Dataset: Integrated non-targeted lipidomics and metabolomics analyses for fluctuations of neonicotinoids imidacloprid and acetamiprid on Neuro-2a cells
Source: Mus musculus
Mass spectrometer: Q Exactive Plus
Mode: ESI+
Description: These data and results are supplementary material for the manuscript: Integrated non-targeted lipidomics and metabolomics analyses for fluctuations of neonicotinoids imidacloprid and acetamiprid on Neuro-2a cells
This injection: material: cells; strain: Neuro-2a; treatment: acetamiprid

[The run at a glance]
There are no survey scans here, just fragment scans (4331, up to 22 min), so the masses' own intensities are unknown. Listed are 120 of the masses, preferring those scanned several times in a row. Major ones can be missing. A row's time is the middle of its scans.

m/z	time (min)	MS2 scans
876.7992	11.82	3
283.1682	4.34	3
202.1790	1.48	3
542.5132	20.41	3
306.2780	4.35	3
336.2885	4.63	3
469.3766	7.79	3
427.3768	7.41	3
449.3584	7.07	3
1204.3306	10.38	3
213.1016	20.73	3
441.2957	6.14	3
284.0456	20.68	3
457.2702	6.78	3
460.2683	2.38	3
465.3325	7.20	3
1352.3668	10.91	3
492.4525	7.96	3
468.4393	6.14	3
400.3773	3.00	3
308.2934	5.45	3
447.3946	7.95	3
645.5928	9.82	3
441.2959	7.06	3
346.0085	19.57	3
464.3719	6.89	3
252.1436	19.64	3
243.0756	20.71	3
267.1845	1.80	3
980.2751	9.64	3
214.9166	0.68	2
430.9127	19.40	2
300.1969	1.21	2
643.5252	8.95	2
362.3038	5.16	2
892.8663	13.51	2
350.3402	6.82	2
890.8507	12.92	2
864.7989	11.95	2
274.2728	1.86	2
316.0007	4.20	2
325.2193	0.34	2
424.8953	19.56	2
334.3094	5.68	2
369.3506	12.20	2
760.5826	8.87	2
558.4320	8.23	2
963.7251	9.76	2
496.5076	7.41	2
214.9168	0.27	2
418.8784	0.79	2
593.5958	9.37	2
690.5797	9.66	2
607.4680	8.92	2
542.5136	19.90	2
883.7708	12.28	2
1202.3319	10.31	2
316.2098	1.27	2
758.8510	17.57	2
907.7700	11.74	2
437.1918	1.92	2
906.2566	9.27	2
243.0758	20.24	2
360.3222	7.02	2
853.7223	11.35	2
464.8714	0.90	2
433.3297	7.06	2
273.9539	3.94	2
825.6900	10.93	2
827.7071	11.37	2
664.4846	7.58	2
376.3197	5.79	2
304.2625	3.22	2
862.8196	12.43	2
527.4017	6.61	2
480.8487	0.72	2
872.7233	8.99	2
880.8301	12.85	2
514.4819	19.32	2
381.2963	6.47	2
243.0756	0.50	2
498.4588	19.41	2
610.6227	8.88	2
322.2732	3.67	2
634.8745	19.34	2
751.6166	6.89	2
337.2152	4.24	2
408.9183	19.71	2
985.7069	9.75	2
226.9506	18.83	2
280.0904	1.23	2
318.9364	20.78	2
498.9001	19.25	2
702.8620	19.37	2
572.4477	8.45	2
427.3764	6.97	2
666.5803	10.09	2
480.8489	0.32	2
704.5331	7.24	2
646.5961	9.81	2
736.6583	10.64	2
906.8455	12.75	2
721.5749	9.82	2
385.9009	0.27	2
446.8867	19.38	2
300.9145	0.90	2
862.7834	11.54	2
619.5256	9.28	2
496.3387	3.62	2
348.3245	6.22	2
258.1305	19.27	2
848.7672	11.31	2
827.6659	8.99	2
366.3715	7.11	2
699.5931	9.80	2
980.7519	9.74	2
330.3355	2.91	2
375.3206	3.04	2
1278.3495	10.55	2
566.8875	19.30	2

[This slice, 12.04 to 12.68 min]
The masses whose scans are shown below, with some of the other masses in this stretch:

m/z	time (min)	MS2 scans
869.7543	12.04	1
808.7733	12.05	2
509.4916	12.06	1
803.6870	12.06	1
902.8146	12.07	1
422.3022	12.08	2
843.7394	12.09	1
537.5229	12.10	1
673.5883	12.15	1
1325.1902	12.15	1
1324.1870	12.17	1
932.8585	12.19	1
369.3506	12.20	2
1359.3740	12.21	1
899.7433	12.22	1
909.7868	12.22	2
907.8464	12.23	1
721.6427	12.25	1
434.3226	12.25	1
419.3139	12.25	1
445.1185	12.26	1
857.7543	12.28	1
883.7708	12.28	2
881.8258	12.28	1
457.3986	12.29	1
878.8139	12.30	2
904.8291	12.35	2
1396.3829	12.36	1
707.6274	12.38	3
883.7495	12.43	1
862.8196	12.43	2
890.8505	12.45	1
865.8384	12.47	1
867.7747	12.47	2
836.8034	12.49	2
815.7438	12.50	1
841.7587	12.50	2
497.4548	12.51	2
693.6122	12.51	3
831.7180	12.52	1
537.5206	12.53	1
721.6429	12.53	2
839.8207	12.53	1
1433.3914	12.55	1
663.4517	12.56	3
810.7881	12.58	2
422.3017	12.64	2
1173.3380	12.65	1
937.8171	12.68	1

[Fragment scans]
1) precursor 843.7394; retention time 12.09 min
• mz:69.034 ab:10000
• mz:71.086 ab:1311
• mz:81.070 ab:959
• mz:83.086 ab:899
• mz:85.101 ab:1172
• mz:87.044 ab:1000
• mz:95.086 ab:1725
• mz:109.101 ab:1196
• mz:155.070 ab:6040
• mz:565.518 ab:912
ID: Ion formula probably C52H100NaO6+.
Fragment ions: 155.070 C8H11O3+; 109.101 C8H13+; 95.086 C7H11+; 87.044 C4H7O2+; 85.101 C6H13+; 83.086 C6H11+; 81.070 C6H9+; 71.086 C5H11+; 69.034 C4H5O+

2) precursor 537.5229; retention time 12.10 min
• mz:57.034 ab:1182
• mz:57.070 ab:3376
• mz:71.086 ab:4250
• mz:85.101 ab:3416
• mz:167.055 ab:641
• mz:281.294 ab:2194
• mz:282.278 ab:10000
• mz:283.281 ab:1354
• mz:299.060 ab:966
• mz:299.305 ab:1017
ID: Small ions: 85.101 C6H13+, 71.086 C5H11+, 57.070 C4H9+, 57.034 C3H5O+. No formula scored well. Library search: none.

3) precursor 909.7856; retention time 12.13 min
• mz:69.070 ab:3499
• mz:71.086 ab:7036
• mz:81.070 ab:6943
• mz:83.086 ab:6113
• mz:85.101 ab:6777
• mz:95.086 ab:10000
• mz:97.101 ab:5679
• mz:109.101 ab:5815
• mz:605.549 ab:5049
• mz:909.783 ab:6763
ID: Likely formula C57H106O6 ([M+Na]+, ion C57H106NaO6+). Class: Glycerolipids.
Fragment ions: 909.783 precursor; 109.101 C8H13+; 97.101 C7H13+; 95.086 C7H11+; 85.101 C6H13+; 83.086 C6H11+; 81.070 C6H9+; 71.086 C5H11+; 69.070 C5H9+

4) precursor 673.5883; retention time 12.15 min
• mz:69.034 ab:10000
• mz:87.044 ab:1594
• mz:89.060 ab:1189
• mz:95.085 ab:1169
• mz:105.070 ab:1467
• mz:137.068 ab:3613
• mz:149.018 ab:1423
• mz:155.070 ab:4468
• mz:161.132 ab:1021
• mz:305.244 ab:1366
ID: Small ions: 161.132 C12H17+, 105.070 C8H9+, 95.085 C7H11+, 89.060 C4H9O2+, 87.044 C4H7O2+, 69.034 C4H5O+. No formula scored well. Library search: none.

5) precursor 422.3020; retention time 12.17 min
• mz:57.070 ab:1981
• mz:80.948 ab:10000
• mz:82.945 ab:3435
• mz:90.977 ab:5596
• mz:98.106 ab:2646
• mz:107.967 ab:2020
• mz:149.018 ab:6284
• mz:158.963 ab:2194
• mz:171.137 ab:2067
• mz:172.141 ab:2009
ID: Small ions: 57.070 C4H9+. No formula scored well. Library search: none.

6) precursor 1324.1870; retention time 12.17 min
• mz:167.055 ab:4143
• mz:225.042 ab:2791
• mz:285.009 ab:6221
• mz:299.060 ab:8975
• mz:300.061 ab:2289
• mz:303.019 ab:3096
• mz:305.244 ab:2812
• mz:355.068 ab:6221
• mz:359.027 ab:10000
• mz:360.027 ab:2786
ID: Likely siloxane background ion.

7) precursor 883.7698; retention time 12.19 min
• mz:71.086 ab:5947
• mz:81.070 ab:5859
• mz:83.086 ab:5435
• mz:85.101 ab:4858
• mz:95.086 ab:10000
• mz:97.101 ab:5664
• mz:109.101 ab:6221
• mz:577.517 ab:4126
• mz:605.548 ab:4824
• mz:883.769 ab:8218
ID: Likely formula C55H104O6 ([M+Na]+, ion C55H104NaO6+). Class: Glycerolipids.
Fragment ions: 883.769 precursor; 109.101 C8H13+; 97.101 C7H13+; 95.086 C7H11+; 85.101 C6H13+; 83.086 C6H11+; 81.070 C6H9+; 71.086 C5H11+

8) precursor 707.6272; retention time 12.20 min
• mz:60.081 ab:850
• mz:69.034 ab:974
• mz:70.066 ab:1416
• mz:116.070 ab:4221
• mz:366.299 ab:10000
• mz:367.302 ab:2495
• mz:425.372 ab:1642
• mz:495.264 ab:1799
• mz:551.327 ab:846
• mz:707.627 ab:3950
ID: Ranked ion formulas (unconfirmed): C43H83N2O5+ 0.69. If C43H83N2O5+: fragment formulas: 425.372 C25H49N2O3+, 366.299 C22H40NO3+, 116.070 C5H10NO2+, 70.066 C4H8N+, 69.034 C4H5O+, 60.081 C3H10N+. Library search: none.

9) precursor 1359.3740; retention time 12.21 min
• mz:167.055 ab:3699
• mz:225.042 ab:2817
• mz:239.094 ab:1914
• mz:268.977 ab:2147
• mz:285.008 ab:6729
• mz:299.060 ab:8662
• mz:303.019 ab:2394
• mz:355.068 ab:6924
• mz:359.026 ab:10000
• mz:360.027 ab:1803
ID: Likely siloxane background ion.

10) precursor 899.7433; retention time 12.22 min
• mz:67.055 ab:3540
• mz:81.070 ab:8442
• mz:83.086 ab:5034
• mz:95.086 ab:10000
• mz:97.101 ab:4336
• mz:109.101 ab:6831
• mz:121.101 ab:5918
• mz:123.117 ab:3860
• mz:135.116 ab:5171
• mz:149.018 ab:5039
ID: Appears at about the same time as scan 7, and the two masses fit one molecule, C55H104O6, as [M+Na]+ there and [M+K]+ here. The ion is then C55H104KO6+.
Fragment ions: 135.116 C10H15+; 109.101 C8H13+; 97.101 C7H13+; 95.086 C7H11+; 83.086 C6H11+; 81.070 C6H9+; 67.055 C5H7+

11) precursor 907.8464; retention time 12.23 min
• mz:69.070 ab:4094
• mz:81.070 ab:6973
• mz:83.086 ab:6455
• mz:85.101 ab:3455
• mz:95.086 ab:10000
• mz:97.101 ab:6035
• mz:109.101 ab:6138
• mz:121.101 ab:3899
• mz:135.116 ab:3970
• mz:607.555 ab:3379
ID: Small ions: 135.116 C10H15+, 109.101 C8H13+, 97.101 C7H13+, 95.086 C7H11+, 85.101 C6H13+, 83.086 C6H11+, 81.070 C6H9+, 69.070 C5H9+. No formula scored well. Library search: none.

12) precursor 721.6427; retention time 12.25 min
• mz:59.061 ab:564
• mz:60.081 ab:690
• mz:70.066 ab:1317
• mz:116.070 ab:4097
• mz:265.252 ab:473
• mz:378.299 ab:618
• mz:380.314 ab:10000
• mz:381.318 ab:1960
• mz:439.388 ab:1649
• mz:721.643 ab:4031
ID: Ranked ion formulas (unconfirmed): C44H85N2O5+ 0.78. If C44H85N2O5+: assigned product ions: 439.388 C26H51N2O3+, 380.314 C23H42NO3+, 378.299 C23H40NO3+, 265.252 C18H33O+, 116.070 C5H10NO2+, 70.066 C4H8N+, 60.081 C3H10N+, 59.061 C2H7N2+. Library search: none.

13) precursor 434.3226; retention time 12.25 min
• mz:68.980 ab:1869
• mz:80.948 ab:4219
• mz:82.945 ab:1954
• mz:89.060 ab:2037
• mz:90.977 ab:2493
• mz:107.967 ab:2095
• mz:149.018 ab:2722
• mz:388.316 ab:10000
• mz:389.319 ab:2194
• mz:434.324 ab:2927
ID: Small ions: 89.060 C4H9O2+. No formula scored well. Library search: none.

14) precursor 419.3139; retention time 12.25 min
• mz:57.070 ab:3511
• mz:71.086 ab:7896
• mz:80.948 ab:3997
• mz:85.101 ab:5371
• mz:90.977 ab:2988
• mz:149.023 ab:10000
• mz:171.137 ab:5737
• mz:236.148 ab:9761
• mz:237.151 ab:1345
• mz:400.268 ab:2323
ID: Ion formula probably C26H43O4+. The call may need more than this one scan.
Candidates for C26H42O4 [M+H]+, with the chance of each: Maxacalcitol, C=C1C(=CC=C2CCCC3(C)C2CCC3C(C)OCCC(C)(C)O)CC(O)CC1O, p=7%; Diisononyl phthalate, CC(C)CCCCCCOC(=O)c1ccccc1C(=O)OCCCCCCC(C)C, p=6%; Bis(3,5,5-trimethylhexyl) phthalate, CC(CCOC(=O)c1ccccc1C(=O)OCCC(C)CC(C)(C)C)CC(C)(C)C, p=3%; none of these, p=84%
Fragment ions: 171.137 C10H19O2+; 149.023 C8H5O3+; 85.101 C6H13+; 71.086 C5H11+; 57.070 C4H9+

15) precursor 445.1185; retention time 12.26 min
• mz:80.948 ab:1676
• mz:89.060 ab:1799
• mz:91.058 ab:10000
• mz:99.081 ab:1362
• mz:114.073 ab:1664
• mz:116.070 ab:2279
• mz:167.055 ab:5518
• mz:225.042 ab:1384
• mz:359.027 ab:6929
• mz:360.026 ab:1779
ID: Likely siloxane background ion.

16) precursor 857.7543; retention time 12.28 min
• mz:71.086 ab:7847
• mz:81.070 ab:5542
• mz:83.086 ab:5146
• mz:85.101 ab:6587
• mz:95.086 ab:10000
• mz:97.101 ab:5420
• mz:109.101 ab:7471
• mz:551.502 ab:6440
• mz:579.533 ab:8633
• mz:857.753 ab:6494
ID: Ion formula probably C53H102NaO6+.
Fragment ions: 857.753 precursor; 109.101 C8H13+; 97.101 C7H13+; 95.086 C7H11+; 85.101 C6H13+; 83.086 C6H11+; 81.070 C6H9+; 71.086 C5H11+

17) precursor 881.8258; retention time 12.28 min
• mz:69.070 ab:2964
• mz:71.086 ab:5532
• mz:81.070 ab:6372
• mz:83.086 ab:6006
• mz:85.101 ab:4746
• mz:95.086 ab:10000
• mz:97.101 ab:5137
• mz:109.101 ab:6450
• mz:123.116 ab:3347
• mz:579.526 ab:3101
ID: Composition C54H109N2O6+; not identified further. Another ion of the same compound would help confirm this.
Fragment ions: 109.101 C8H13+; 97.101 C7H13+; 95.086 C7H11+; 85.101 C6H13+; 83.086 C6H11+; 81.070 C6H9+; 71.086 C5H11+; 69.070 C5H9+

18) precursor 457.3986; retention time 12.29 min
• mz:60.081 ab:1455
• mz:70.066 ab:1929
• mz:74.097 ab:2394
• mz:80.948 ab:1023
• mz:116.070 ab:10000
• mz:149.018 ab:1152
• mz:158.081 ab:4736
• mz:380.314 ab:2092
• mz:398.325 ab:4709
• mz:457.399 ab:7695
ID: Ranked ion formulas (unconfirmed): C26H53N2O4+ 0.58. The first would be C26H52N2O4 as [M+H]+. If C26H53N2O4+: fragment formulas: 398.325 C23H44NO4+, 380.314 C23H42NO3+, 158.081 C7H12NO3+, 116.070 C5H10NO2+, 74.097 C4H12N+, 70.066 C4H8N+, 60.081 C3H10N+. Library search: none.

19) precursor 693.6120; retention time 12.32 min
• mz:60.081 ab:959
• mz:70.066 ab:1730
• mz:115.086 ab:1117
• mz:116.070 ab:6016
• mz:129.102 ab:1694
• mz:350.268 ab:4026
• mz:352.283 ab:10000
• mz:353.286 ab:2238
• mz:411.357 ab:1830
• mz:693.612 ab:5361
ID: Ion formula probably C42H81N2O5+. The call may need more than this one scan.
Fragment ions: 693.612 precursor; 411.357 C24H47N2O3+; 352.283 C21H38NO3+; 350.268 C21H36NO3+; 129.102 C6H13N2O+; 116.070 C5H10NO2+; 115.086 C5H11N2O+; 70.066 C4H8N+; 60.081 C3H10N+

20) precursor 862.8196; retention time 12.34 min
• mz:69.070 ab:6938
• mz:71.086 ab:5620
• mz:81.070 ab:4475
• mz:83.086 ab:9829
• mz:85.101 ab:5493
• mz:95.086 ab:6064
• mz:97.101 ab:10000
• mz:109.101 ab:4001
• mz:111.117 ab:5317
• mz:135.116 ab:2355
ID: Ion formula probably C55H108NO5+.
Fragment ions: 135.116 C10H15+; 111.117 C8H15+; 109.101 C8H13+; 97.101 C7H13+; 95.086 C7H11+; 85.101 C6H13+; 83.086 C6H11+; 81.070 C6H9+; 71.086 C5H11+; 69.070 C5H9+

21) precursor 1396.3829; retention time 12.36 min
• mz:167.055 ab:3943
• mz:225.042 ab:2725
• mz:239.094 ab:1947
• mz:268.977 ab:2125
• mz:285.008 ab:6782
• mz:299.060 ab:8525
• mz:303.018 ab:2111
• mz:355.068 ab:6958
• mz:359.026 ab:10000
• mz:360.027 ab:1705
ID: Likely siloxane background ion.

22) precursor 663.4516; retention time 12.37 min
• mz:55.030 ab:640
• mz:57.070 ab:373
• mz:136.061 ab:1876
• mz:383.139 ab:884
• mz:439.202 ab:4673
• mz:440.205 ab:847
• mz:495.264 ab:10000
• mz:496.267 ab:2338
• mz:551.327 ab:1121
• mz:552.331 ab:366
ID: Likely Tris(2,4-di-tert-butylphenyl)phosphate, CC(C)(C)c1ccc(OP(=O)(Oc2ccc(C(C)(C)C)cc2C(C)(C)C)Oc2ccc(C(C)(C)C)cc2C(C)(C)C)c(C(C)(C)C)c1 (C42H63O4P, [M+H]+). Class: Organic phosphoric acids and derivatives.
Candidates for C42H63O4P [M+H]+, with the chance of each: Tris(2,4-di-tert-butylphenyl)phosphate, CC(C)(C)c1ccc(OP(=O)(Oc2ccc(C(C)(C)C)cc2C(C)(C)C)Oc2ccc(C(C)(C)C)cc2C(C)(C)C)c(C(C)(C)C)c1, p=80%; none of these, p=20%
Fragment ions: 551.327 C34H48O4P+; 495.264 C30H40O4P+; 439.202 C26H32O4P+; 383.139 C22H24O4P+

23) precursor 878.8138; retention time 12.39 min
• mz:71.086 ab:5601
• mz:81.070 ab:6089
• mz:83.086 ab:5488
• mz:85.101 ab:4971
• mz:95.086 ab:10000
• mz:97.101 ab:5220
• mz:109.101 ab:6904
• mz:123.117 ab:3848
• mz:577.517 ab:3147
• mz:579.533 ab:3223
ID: This mass peaks at the same time as that of scan 7, and together they fit one molecule, C55H104O6, as [M+Na]+ there and [M+NH4]+ here. [M+NH4]+ of TG 52:1, C55H104O6 (rule-based lipid annotation).
Fragment ions: 579.533 C37H71O4+; 577.517 C37H69O4+; 109.101 C8H13+; 97.101 C7H13+; 95.086 C7H11+; 85.101 C6H13+; 83.086 C6H11+; 81.070 C6H9+; 71.086 C5H11+

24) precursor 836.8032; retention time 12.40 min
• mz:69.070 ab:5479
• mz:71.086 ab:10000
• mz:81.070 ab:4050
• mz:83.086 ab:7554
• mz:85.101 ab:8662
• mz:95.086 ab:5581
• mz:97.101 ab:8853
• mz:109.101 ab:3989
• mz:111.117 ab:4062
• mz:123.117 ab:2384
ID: Likely formula C53H102O5 ([M+NH4]+, ion C53H106NO5+).
Fragment ions: 111.117 C8H15+; 109.101 C8H13+; 97.101 C7H13+; 95.086 C7H11+; 85.101 C6H13+; 83.086 C6H11+; 81.070 C6H9+; 71.086 C5H11+; 69.070 C5H9+

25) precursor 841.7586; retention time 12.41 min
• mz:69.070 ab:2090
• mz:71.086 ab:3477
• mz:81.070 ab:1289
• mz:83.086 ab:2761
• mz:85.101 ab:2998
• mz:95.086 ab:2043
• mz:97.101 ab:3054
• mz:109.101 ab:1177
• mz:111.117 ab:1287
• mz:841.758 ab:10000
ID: Comes out with scan 24, and the two masses fit one molecule, C53H102O5, as [M+NH4]+ there and [M+Na]+ here. The ion is then C53H102NaO5+.
Fragment ions: 841.758 precursor; 111.117 C8H15+; 109.101 C8H13+; 97.101 C7H13+; 95.086 C7H11+; 85.101 C6H13+; 83.086 C6H11+; 81.070 C6H9+; 71.086 C5H11+; 69.070 C5H9+

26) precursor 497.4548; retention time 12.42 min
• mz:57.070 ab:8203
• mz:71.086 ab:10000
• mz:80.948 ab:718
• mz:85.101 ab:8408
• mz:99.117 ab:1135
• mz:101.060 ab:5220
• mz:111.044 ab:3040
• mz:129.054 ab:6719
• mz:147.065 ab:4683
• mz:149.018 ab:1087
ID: Ranked ion formulas (unconfirmed): C31H61O4+ 0.90. The first would be C31H60O4 as [M+H]+. If C31H61O4+: assigned product ions: 147.065 C6H11O4+, 129.054 C6H9O3+, 111.044 C6H7O2+, 101.060 C5H9O2+, 99.117 C7H15+, 85.101 C6H13+, 71.086 C5H11+, 57.070 C4H9+. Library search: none.

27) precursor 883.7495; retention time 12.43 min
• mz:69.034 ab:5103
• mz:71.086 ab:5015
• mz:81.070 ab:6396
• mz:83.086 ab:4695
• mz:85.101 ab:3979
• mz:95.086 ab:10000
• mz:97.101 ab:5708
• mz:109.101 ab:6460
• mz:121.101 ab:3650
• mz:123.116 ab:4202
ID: Ion formula probably C55H104KO5+.
Fragment ions: 109.101 C8H13+; 97.101 C7H13+; 95.086 C7H11+; 85.101 C6H13+; 83.086 C6H11+; 81.070 C6H9+; 71.086 C5H11+; 69.034 C4H5O+

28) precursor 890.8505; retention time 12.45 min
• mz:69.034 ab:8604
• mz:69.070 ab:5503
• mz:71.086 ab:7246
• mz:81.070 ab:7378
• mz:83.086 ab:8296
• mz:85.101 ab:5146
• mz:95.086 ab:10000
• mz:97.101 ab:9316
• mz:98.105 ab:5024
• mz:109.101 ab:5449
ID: Ion formula probably C57H112NO5+. Another ion of the same compound would help confirm this.
Fragment ions: 109.101 C8H13+; 97.101 C7H13+; 95.086 C7H11+; 85.101 C6H13+; 83.086 C6H11+; 81.070 C6H9+; 71.086 C5H11+; 69.070 C5H9+; 69.034 C4H5O+

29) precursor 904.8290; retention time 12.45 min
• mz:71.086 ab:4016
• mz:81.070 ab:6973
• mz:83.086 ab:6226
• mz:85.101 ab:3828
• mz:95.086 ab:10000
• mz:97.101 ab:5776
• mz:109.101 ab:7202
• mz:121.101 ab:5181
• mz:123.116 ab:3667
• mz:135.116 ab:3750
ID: Lipid: TG 54:2 (C57H106O6, [M+NH4]+).
Fragment ions: 135.116 C10H15+; 109.101 C8H13+; 97.101 C7H13+; 95.086 C7H11+; 85.101 C6H13+; 83.086 C6H11+; 81.070 C6H9+; 71.086 C5H11+

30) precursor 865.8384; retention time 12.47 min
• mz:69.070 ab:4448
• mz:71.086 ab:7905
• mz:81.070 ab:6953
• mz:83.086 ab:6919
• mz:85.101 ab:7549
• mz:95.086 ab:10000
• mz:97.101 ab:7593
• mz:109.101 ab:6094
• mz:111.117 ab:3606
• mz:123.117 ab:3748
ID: Small ions: 111.117 C8H15+, 109.101 C8H13+, 97.101 C7H13+, 95.086 C7H11+, 85.101 C6H13+, 83.086 C6H11+, 81.070 C6H9+, 71.086 C5H11+, 69.070 C5H9+. No formula scored well. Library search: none.

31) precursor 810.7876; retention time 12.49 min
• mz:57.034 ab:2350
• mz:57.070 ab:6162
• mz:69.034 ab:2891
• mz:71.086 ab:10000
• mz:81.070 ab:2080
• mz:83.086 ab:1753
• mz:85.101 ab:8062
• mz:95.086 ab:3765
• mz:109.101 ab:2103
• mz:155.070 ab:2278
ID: Ion formula probably C51H104NO5+.
Fragment ions: 155.070 C8H11O3+; 109.101 C8H13+; 95.086 C7H11+; 85.101 C6H13+; 83.086 C6H11+; 81.070 C6H9+; 71.086 C5H11+; 69.034 C4H5O+; 57.070 C4H9+; 57.034 C3H5O+

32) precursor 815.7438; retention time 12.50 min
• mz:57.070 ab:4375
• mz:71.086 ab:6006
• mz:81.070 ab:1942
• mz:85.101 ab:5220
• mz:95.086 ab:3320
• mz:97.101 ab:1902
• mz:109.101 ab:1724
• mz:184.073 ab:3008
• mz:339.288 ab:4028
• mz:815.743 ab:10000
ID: Small ions: 109.101 C8H13+, 97.101 C7H13+, 95.086 C7H11+, 85.101 C6H13+, 81.070 C6H9+, 71.086 C5H11+, 57.070 C4H9+. No formula scored well. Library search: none.

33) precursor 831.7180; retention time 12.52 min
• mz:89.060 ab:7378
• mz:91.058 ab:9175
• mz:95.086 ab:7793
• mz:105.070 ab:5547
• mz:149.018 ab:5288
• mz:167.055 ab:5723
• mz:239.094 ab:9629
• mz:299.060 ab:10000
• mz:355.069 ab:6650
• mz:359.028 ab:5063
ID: Small ions: 105.070 C8H9+, 95.086 C7H11+, 89.060 C4H9O2+. No formula scored well. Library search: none.

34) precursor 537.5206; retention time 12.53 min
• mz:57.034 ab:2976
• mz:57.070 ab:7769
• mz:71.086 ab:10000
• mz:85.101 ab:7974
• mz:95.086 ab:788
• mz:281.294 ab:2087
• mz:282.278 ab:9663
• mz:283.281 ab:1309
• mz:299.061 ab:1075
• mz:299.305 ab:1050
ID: Small ions: 95.086 C7H11+, 85.101 C6H13+, 71.086 C5H11+, 57.070 C4H9+, 57.034 C3H5O+. No formula scored well. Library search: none.

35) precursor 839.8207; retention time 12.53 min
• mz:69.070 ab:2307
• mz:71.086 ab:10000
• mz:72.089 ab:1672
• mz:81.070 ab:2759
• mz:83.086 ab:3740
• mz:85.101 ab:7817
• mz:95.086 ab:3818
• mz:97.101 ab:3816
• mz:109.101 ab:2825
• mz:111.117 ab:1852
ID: Small ions: 111.117 C8H15+, 109.101 C8H13+, 97.101 C7H13+, 95.086 C7H11+, 85.101 C6H13+, 83.086 C6H11+, 81.070 C6H9+, 71.086 C5H11+, 69.070 C5H9+. No formula scored well. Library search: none.

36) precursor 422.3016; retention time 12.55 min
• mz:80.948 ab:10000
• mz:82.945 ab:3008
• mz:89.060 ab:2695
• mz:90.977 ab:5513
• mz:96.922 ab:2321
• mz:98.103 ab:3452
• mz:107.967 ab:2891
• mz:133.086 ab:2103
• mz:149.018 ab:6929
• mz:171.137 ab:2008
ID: Small ions: 133.086 C6H13O3+, 89.060 C4H9O2+. No formula scored well. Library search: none.

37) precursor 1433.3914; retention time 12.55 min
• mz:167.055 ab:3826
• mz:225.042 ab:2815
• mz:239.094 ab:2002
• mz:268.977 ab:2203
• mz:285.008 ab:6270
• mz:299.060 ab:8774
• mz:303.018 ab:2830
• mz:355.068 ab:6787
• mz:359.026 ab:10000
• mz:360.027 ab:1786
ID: Likely siloxane background ion.

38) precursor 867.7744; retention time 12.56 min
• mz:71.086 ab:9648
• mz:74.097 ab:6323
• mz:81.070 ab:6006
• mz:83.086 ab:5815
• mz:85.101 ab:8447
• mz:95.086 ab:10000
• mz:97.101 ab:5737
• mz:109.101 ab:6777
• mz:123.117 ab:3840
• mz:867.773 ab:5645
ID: Ion formula probably C55H104NaO5+.
Fragment ions: 867.773 precursor; 109.101 C8H13+; 97.101 C7H13+; 95.086 C7H11+; 85.101 C6H13+; 83.086 C6H11+; 81.070 C6H9+; 71.086 C5H11+

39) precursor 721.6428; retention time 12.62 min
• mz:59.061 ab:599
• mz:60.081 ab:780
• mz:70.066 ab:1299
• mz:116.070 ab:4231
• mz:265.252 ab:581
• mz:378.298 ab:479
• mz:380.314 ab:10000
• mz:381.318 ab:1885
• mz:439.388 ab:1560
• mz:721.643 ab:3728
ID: Ranked ion formulas (unconfirmed): C44H85N2O5+ 0.77. If C44H85N2O5+: fragments: 439.388 C26H51N2O3+, 380.314 C23H42NO3+, 265.252 C18H33O+, 116.070 C5H10NO2+, 70.066 C4H8N+, 60.081 C3H10N+, 59.061 C2H7N2+. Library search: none.

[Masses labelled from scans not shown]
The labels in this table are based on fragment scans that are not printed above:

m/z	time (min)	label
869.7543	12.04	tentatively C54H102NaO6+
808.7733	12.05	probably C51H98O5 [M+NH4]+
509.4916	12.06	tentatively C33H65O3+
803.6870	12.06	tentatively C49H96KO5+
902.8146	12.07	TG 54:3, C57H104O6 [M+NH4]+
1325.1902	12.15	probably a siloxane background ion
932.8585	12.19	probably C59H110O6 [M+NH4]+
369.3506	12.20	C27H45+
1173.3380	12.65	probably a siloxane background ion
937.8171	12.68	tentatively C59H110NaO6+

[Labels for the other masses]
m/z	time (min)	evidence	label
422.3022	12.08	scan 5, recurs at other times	not assigned (perhaps background, or a peak's tail)
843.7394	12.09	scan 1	tentatively C52H100NaO6+
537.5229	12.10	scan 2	not assigned
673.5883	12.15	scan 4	not assigned
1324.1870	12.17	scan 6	probably a siloxane background ion
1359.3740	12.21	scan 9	probably a siloxane background ion
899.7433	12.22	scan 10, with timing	probably [M+K]+ of the molecule that gives 878.8139 (TG 52:1)
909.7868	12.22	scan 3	probably C57H106O6 [M+Na]+
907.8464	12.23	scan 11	not assigned
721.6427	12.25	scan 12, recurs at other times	not assigned (perhaps background, or a peak's tail)
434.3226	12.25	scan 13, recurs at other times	not assigned (perhaps background, or a peak's tail)
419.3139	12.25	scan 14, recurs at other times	tentatively C26H43O4+ (perhaps background, or a peak's tail)
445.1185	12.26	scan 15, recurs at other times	probably a siloxane background ion (perhaps background, or a peak's tail)
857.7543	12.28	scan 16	tentatively C53H102NaO6+
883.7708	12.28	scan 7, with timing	probably [M+Na]+ of the molecule that gives 878.8139 (TG 52:1)
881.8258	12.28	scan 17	probably C54H109N2O6+
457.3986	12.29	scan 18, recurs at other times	not assigned (perhaps background, or a peak's tail)
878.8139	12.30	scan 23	TG 52:1, C55H104O6 [M+NH4]+
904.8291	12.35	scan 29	TG 54:2, C57H106O6 [M+NH4]+
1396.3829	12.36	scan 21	probably a siloxane background ion
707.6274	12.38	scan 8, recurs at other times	not assigned (perhaps background, or a peak's tail)
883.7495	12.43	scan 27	tentatively C55H104KO5+
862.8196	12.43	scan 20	tentatively C55H108NO5+
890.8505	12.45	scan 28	tentatively C57H112NO5+
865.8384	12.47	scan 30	not assigned
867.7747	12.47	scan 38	tentatively C55H104NaO5+
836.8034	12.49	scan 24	probably C53H102O5 [M+NH4]+
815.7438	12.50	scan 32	not assigned
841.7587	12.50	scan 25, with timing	probably [M+Na]+ of the molecule that gives 836.8034 (C53H102O5)
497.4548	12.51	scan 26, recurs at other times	not assigned (perhaps background, or a peak's tail)
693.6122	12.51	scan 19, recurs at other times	tentatively C42H81N2O5+ (perhaps background, or a peak's tail)
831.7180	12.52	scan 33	not assigned
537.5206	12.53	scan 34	not assigned
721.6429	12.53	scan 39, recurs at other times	not assigned (perhaps background, or a peak's tail)
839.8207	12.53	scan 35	not assigned
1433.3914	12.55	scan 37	probably a siloxane background ion
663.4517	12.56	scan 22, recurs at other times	likely Tris(2,4-di-tert-butylphenyl)phosphate, C42H63O4P [M+H]+, usually a lab contaminant (perhaps background, or a peak's tail)
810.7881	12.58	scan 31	tentatively C51H104NO5+
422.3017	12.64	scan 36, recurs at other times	not assigned (perhaps background, or a peak's tail)

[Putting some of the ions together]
- At 12.30 min, 3 masses probably come from one molecule, TG 52:1 (C55H104O6): 878.8139 [M+NH4]+, 883.7708 [M+Na]+ and 899.7433 [M+K]+.
- At 12.49 min, 2 masses probably come from one molecule, C53H102O5: 836.8034 [M+NH4]+ and 841.7587 [M+Na]+.